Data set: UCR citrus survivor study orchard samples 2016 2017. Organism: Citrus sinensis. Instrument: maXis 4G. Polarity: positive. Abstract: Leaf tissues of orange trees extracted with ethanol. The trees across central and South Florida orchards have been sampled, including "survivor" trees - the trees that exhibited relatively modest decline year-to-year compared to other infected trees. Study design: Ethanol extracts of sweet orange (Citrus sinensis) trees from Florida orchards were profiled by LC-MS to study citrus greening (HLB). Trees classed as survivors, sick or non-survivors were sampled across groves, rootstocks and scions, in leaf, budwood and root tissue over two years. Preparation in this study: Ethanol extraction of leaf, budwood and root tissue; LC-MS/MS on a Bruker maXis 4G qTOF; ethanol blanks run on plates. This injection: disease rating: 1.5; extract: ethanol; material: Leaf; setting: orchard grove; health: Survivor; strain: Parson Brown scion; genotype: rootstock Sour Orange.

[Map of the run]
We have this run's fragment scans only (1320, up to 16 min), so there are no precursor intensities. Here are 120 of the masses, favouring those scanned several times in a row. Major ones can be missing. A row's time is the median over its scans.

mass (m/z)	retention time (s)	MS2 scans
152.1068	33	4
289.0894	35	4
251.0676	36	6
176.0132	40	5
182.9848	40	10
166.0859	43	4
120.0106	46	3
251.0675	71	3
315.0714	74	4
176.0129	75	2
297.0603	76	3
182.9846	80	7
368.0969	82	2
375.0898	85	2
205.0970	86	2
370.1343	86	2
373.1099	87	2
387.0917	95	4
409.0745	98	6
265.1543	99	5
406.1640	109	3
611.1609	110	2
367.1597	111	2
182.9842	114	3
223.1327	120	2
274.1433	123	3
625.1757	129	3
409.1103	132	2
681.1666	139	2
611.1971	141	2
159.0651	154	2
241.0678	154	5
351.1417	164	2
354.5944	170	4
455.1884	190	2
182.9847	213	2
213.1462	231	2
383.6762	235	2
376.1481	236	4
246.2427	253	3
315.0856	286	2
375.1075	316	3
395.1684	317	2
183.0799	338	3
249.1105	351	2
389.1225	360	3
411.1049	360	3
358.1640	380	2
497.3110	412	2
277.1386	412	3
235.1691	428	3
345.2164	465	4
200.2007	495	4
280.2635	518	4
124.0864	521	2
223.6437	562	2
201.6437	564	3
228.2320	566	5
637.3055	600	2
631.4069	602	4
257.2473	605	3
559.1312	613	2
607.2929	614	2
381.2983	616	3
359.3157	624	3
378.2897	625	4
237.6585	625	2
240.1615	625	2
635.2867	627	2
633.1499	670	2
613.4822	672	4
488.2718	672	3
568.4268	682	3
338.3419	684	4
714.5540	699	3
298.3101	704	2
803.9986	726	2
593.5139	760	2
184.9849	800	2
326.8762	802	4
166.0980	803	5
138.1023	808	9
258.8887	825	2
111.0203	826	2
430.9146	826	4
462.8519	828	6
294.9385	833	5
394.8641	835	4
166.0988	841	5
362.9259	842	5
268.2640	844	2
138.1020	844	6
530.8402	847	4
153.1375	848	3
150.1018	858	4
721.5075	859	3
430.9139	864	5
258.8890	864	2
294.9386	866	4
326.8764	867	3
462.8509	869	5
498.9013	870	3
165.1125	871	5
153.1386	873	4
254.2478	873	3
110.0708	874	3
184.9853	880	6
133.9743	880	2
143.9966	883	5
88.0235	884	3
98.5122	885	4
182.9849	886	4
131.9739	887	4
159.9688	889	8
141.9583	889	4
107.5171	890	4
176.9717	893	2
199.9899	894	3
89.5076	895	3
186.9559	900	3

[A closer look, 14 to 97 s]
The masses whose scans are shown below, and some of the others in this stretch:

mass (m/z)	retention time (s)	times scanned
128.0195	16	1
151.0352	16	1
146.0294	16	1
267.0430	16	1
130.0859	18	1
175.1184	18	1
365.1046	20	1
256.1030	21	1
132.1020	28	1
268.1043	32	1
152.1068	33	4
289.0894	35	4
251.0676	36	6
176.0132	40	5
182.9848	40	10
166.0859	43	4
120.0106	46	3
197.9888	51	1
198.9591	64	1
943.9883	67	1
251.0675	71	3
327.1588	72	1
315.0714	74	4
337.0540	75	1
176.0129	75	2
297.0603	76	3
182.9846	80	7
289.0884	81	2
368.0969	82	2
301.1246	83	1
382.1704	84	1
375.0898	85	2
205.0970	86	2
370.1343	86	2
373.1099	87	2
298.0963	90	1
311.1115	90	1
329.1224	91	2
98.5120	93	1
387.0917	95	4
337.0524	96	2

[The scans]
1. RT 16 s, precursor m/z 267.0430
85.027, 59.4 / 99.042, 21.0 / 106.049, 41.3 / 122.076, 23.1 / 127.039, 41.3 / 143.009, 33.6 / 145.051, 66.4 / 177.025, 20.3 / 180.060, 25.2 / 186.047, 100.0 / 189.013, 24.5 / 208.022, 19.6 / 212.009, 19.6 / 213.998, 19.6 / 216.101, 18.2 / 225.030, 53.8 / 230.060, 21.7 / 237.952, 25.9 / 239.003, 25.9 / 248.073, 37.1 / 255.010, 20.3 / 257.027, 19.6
Small ions: 106.049 C3H8NO3+. Formula: undetermined. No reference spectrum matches.

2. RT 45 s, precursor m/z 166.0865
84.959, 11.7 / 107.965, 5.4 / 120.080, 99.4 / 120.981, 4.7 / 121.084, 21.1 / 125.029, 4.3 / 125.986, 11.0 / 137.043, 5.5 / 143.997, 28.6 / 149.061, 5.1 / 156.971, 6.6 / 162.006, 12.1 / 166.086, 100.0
The ion is C9H12NO2+.
Peaks:
120.080: C8H10N+ loss of CH2O2
166.086: C9H12NO2+ precursor

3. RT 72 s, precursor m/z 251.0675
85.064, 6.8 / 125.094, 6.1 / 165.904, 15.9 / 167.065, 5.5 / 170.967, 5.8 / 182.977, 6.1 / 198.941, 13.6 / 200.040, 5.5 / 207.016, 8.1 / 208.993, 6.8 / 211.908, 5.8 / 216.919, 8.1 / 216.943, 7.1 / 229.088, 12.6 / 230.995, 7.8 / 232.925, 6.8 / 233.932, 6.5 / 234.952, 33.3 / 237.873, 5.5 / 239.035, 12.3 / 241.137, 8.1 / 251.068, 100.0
The ion is C14H12NaO3+. This ion alone may not settle the call.

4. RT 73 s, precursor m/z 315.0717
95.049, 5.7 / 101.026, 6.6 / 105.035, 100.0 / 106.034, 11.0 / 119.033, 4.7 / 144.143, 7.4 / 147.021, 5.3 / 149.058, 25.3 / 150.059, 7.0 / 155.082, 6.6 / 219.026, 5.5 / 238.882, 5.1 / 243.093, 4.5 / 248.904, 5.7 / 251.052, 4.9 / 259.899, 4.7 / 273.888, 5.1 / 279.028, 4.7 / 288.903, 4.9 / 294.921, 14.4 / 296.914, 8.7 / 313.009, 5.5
Ion C14H11N4O5+, likely [M+H]+ of C14H10N4O5; structure open. A better scan would help confirm this.
Peaks:
95.049: C6H7O+
105.035: C7H5O+

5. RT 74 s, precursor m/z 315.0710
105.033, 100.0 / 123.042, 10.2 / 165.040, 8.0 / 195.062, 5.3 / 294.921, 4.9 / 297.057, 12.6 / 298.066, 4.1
Tentative composition C14H11N4O5+. A better scan would help confirm this.
Peaks:
105.033: C7H5O+
165.040: C6H5N4O2+

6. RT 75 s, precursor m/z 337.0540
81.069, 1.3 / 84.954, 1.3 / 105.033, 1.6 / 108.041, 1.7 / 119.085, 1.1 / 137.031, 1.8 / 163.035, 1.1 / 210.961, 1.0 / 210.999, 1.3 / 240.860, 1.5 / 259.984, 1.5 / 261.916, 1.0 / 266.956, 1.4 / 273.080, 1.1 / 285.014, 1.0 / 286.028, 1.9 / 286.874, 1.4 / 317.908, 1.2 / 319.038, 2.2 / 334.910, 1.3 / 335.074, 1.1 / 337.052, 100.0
Appears at about the same time as scan 4, and together they fit one molecule, C14H10N4O5, as [M+H]+ there and [M+Na]+ here. Without that clue: The ion is C13H14NaO9+. This ion alone may not settle the call.

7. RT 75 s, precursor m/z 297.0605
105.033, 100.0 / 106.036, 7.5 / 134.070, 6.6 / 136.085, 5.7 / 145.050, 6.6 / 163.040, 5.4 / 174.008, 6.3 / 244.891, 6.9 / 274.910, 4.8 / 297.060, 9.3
Comes out with scan 4, and the two masses fit one molecule, C14H10N4O5, as [M+H]+ there and [M+H-H2O]+ here. Without that clue: Tentative composition C13H13O8+. A better scan would help confirm this.
Peaks:
105.033: C7H5O+
145.050: C6H9O4+
163.040: C9H7O3+
297.060: C13H13O8+ precursor

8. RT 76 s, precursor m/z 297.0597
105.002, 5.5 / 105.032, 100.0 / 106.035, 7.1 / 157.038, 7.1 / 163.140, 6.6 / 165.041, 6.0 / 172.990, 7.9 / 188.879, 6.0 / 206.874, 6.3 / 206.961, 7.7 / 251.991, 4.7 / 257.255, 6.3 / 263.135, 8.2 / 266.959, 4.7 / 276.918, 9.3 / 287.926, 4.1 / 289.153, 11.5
Comes out with scan 4, and together they fit one molecule, C14H10N4O5, as [M+H]+ there and [M+H-H2O]+ here. From this scan alone: Tentative composition C13H13O8+. A better scan would help confirm this.
Peaks:
105.032: C7H5O+

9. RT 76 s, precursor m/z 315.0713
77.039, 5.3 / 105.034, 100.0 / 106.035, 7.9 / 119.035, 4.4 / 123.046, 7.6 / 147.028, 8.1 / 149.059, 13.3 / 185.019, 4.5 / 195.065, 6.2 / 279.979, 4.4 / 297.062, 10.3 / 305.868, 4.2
Tentative composition C14H11N4O5+. A better scan would help confirm this.
Peaks:
77.039: C6H5+
105.034: C7H5O+
119.035: C5H3N4+
185.019: C6H5N2O5+
297.062: C14H9N4O4+ loss of H2O

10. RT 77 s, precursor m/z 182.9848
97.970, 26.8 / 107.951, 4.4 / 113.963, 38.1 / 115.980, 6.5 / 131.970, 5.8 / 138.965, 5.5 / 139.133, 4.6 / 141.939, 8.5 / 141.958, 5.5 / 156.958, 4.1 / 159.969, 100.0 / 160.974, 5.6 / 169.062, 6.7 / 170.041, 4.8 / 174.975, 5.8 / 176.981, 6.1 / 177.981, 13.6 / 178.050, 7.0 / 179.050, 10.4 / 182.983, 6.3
Likely inorganic or metal-containing ion.

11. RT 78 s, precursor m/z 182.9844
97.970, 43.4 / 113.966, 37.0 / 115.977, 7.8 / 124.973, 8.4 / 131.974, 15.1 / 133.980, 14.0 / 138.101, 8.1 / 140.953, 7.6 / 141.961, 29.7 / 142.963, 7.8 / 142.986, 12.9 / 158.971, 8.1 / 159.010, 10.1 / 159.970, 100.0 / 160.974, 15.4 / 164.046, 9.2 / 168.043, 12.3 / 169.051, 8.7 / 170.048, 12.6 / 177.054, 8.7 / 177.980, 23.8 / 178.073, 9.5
Likely inorganic or metal-containing ion.

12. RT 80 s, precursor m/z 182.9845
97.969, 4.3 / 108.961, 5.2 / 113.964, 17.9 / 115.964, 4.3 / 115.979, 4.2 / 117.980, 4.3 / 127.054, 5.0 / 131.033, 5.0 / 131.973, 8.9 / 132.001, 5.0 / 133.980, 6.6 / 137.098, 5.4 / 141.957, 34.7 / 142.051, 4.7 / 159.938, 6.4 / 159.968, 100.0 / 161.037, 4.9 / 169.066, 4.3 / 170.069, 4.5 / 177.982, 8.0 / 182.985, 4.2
Likely inorganic or metal-containing ion.

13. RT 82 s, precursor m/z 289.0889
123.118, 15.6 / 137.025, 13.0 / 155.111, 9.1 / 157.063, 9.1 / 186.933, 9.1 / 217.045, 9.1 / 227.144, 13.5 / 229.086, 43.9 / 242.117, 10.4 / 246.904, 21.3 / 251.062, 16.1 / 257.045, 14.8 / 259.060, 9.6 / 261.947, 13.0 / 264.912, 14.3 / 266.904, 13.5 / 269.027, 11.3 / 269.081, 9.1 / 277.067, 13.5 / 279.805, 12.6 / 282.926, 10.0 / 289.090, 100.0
Precursor loses HF to 269.081. Small ions: 123.118 C9H15+. Formula: undetermined. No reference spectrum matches.

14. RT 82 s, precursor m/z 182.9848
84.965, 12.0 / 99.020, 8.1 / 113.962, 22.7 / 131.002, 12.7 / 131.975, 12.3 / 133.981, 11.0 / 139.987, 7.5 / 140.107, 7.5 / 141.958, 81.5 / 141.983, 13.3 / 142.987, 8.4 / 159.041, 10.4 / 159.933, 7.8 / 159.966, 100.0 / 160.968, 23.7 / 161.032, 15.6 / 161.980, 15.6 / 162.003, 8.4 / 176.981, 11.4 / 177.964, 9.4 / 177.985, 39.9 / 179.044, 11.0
Likely inorganic or metal-containing ion.

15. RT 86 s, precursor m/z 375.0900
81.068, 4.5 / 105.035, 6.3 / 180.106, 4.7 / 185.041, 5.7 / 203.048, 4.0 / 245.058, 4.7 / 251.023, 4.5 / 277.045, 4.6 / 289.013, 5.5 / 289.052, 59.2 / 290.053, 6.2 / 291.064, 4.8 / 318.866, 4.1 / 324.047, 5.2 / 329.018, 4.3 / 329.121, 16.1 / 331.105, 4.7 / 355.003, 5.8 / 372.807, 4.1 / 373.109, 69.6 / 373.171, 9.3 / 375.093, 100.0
Tentative composition C15H19O11+. A better scan would help confirm this. Some main peaks are unassigned, so the spectrum may be mixed.

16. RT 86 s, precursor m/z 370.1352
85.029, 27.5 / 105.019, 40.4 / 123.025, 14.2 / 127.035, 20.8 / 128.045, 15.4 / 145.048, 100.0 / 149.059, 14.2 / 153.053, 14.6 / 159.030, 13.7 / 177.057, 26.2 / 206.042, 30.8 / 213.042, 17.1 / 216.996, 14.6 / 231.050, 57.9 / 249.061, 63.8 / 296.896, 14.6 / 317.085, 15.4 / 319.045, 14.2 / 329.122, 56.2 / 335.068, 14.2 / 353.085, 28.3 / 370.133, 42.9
The ion is C13H24NO11+. A better scan would help confirm this. Some main peaks are unassigned, so the spectrum may be mixed.

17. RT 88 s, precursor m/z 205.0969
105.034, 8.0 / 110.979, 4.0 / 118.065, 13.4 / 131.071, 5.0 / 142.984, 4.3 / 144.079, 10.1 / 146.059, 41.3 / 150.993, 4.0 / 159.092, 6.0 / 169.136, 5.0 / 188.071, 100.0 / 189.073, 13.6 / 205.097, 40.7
Likely Tryptophan, NC(Cc1c[nH]c2ccccc12)C(=O)O (C11H12N2O2, [M+H]+). Class: Indoles and derivatives.
Peaks:
105.034: C7H5O+
118.065: C8H8N+ (piece *c1c[nH]c2ccccc12)
144.079: C10H10N+ loss of CH3NO2
146.059: C9H8NO+ loss of C2H5NO
159.092: C10H11N2+ tryptophan immonium
188.071: C11H10NO2+ loss of NH3
205.097: C11H13N2O2+ precursor
Structure candidates for C11H12N2O2 [M+H]+, most likely first:
Tryptophan, NC(Cc1c[nH]c2ccccc12)C(=O)O (82%)
not listed (18%)

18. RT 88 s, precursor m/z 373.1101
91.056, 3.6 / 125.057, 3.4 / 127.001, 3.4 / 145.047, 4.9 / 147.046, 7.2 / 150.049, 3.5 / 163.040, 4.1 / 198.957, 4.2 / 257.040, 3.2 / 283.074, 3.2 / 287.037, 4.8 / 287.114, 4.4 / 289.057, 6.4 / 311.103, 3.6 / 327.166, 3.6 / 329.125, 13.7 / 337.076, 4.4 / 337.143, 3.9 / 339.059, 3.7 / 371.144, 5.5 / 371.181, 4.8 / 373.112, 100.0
Tentative composition C14H22NaO10+.

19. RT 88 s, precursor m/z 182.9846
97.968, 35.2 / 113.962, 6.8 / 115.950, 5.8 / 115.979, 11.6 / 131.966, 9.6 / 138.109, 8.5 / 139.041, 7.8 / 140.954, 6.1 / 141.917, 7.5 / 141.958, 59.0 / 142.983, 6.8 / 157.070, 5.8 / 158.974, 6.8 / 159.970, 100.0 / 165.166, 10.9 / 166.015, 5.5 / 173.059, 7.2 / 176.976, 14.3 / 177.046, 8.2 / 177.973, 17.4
Likely inorganic or metal-containing ion.

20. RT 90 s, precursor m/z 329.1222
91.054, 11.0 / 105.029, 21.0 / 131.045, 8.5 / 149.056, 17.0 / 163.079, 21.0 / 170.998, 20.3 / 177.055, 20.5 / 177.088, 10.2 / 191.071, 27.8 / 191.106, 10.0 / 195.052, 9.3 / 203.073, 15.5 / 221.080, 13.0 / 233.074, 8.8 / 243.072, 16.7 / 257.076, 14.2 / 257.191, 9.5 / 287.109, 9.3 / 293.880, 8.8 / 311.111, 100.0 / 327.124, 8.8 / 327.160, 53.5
Tentative composition C15H21O8+. Some main peaks are unassigned, so the spectrum may be mixed.

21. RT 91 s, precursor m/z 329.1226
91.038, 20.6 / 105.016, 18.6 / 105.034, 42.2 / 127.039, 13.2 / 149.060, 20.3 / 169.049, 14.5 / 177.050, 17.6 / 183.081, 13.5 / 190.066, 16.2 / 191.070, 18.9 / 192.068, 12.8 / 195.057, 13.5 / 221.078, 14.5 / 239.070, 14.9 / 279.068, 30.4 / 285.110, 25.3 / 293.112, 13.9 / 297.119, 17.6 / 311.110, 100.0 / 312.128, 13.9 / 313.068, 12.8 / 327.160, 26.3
Tentative composition C15H21O8+. A better scan would help confirm this. Some main peaks are unassigned, so the spectrum may be mixed.

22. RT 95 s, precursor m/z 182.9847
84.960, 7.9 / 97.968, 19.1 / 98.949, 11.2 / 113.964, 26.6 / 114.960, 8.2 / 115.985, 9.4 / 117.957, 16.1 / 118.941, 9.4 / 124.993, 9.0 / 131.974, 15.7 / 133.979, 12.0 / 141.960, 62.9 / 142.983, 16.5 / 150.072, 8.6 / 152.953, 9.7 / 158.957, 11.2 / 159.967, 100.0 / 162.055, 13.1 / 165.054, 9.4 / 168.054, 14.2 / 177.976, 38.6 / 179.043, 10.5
Likely inorganic or metal-containing ion.

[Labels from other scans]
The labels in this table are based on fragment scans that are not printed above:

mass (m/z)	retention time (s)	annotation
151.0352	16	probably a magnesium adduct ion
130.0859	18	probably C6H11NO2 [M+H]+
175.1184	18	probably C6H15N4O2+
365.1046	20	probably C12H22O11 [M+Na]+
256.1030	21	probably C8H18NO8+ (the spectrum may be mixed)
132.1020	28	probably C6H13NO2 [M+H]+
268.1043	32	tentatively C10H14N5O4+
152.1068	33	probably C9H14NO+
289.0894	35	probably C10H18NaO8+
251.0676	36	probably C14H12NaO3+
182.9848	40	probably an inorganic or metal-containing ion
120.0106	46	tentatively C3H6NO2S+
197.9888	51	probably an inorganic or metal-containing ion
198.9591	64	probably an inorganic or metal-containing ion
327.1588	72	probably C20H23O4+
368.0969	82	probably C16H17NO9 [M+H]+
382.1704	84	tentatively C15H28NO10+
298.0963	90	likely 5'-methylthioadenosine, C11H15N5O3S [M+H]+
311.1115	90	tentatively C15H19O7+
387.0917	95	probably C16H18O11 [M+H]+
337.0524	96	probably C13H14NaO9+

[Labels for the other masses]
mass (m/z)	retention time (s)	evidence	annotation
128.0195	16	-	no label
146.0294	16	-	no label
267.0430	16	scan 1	no label
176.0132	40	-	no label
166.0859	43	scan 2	C9H12NO2+
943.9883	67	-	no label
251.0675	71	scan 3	probably C14H12NaO3+
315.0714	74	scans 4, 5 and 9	probably C14H10N4O5 [M+H]+
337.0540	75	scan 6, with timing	probably C13H14NaO9+, though it may just be [M+Na]+ of the molecule that gives 315.0714 (C14H10N4O5)
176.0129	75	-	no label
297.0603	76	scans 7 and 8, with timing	tentatively C13H13O8+, though it may just be [M+H-H2O]+ of the molecule that gives 315.0714 (C14H10N4O5)
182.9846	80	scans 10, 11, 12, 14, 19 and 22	probably an inorganic or metal-containing ion
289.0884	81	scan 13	no label
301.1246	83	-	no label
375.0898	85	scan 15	tentatively C15H19O11+ (the spectrum may be mixed)
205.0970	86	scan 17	likely Tryptophan, C11H12N2O2 [M+H]+
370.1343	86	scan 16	probably C13H24NO11+ (the spectrum may be mixed)
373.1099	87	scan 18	tentatively C14H22NaO10+
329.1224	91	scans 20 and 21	tentatively C15H21O8+ (the spectrum may be mixed)
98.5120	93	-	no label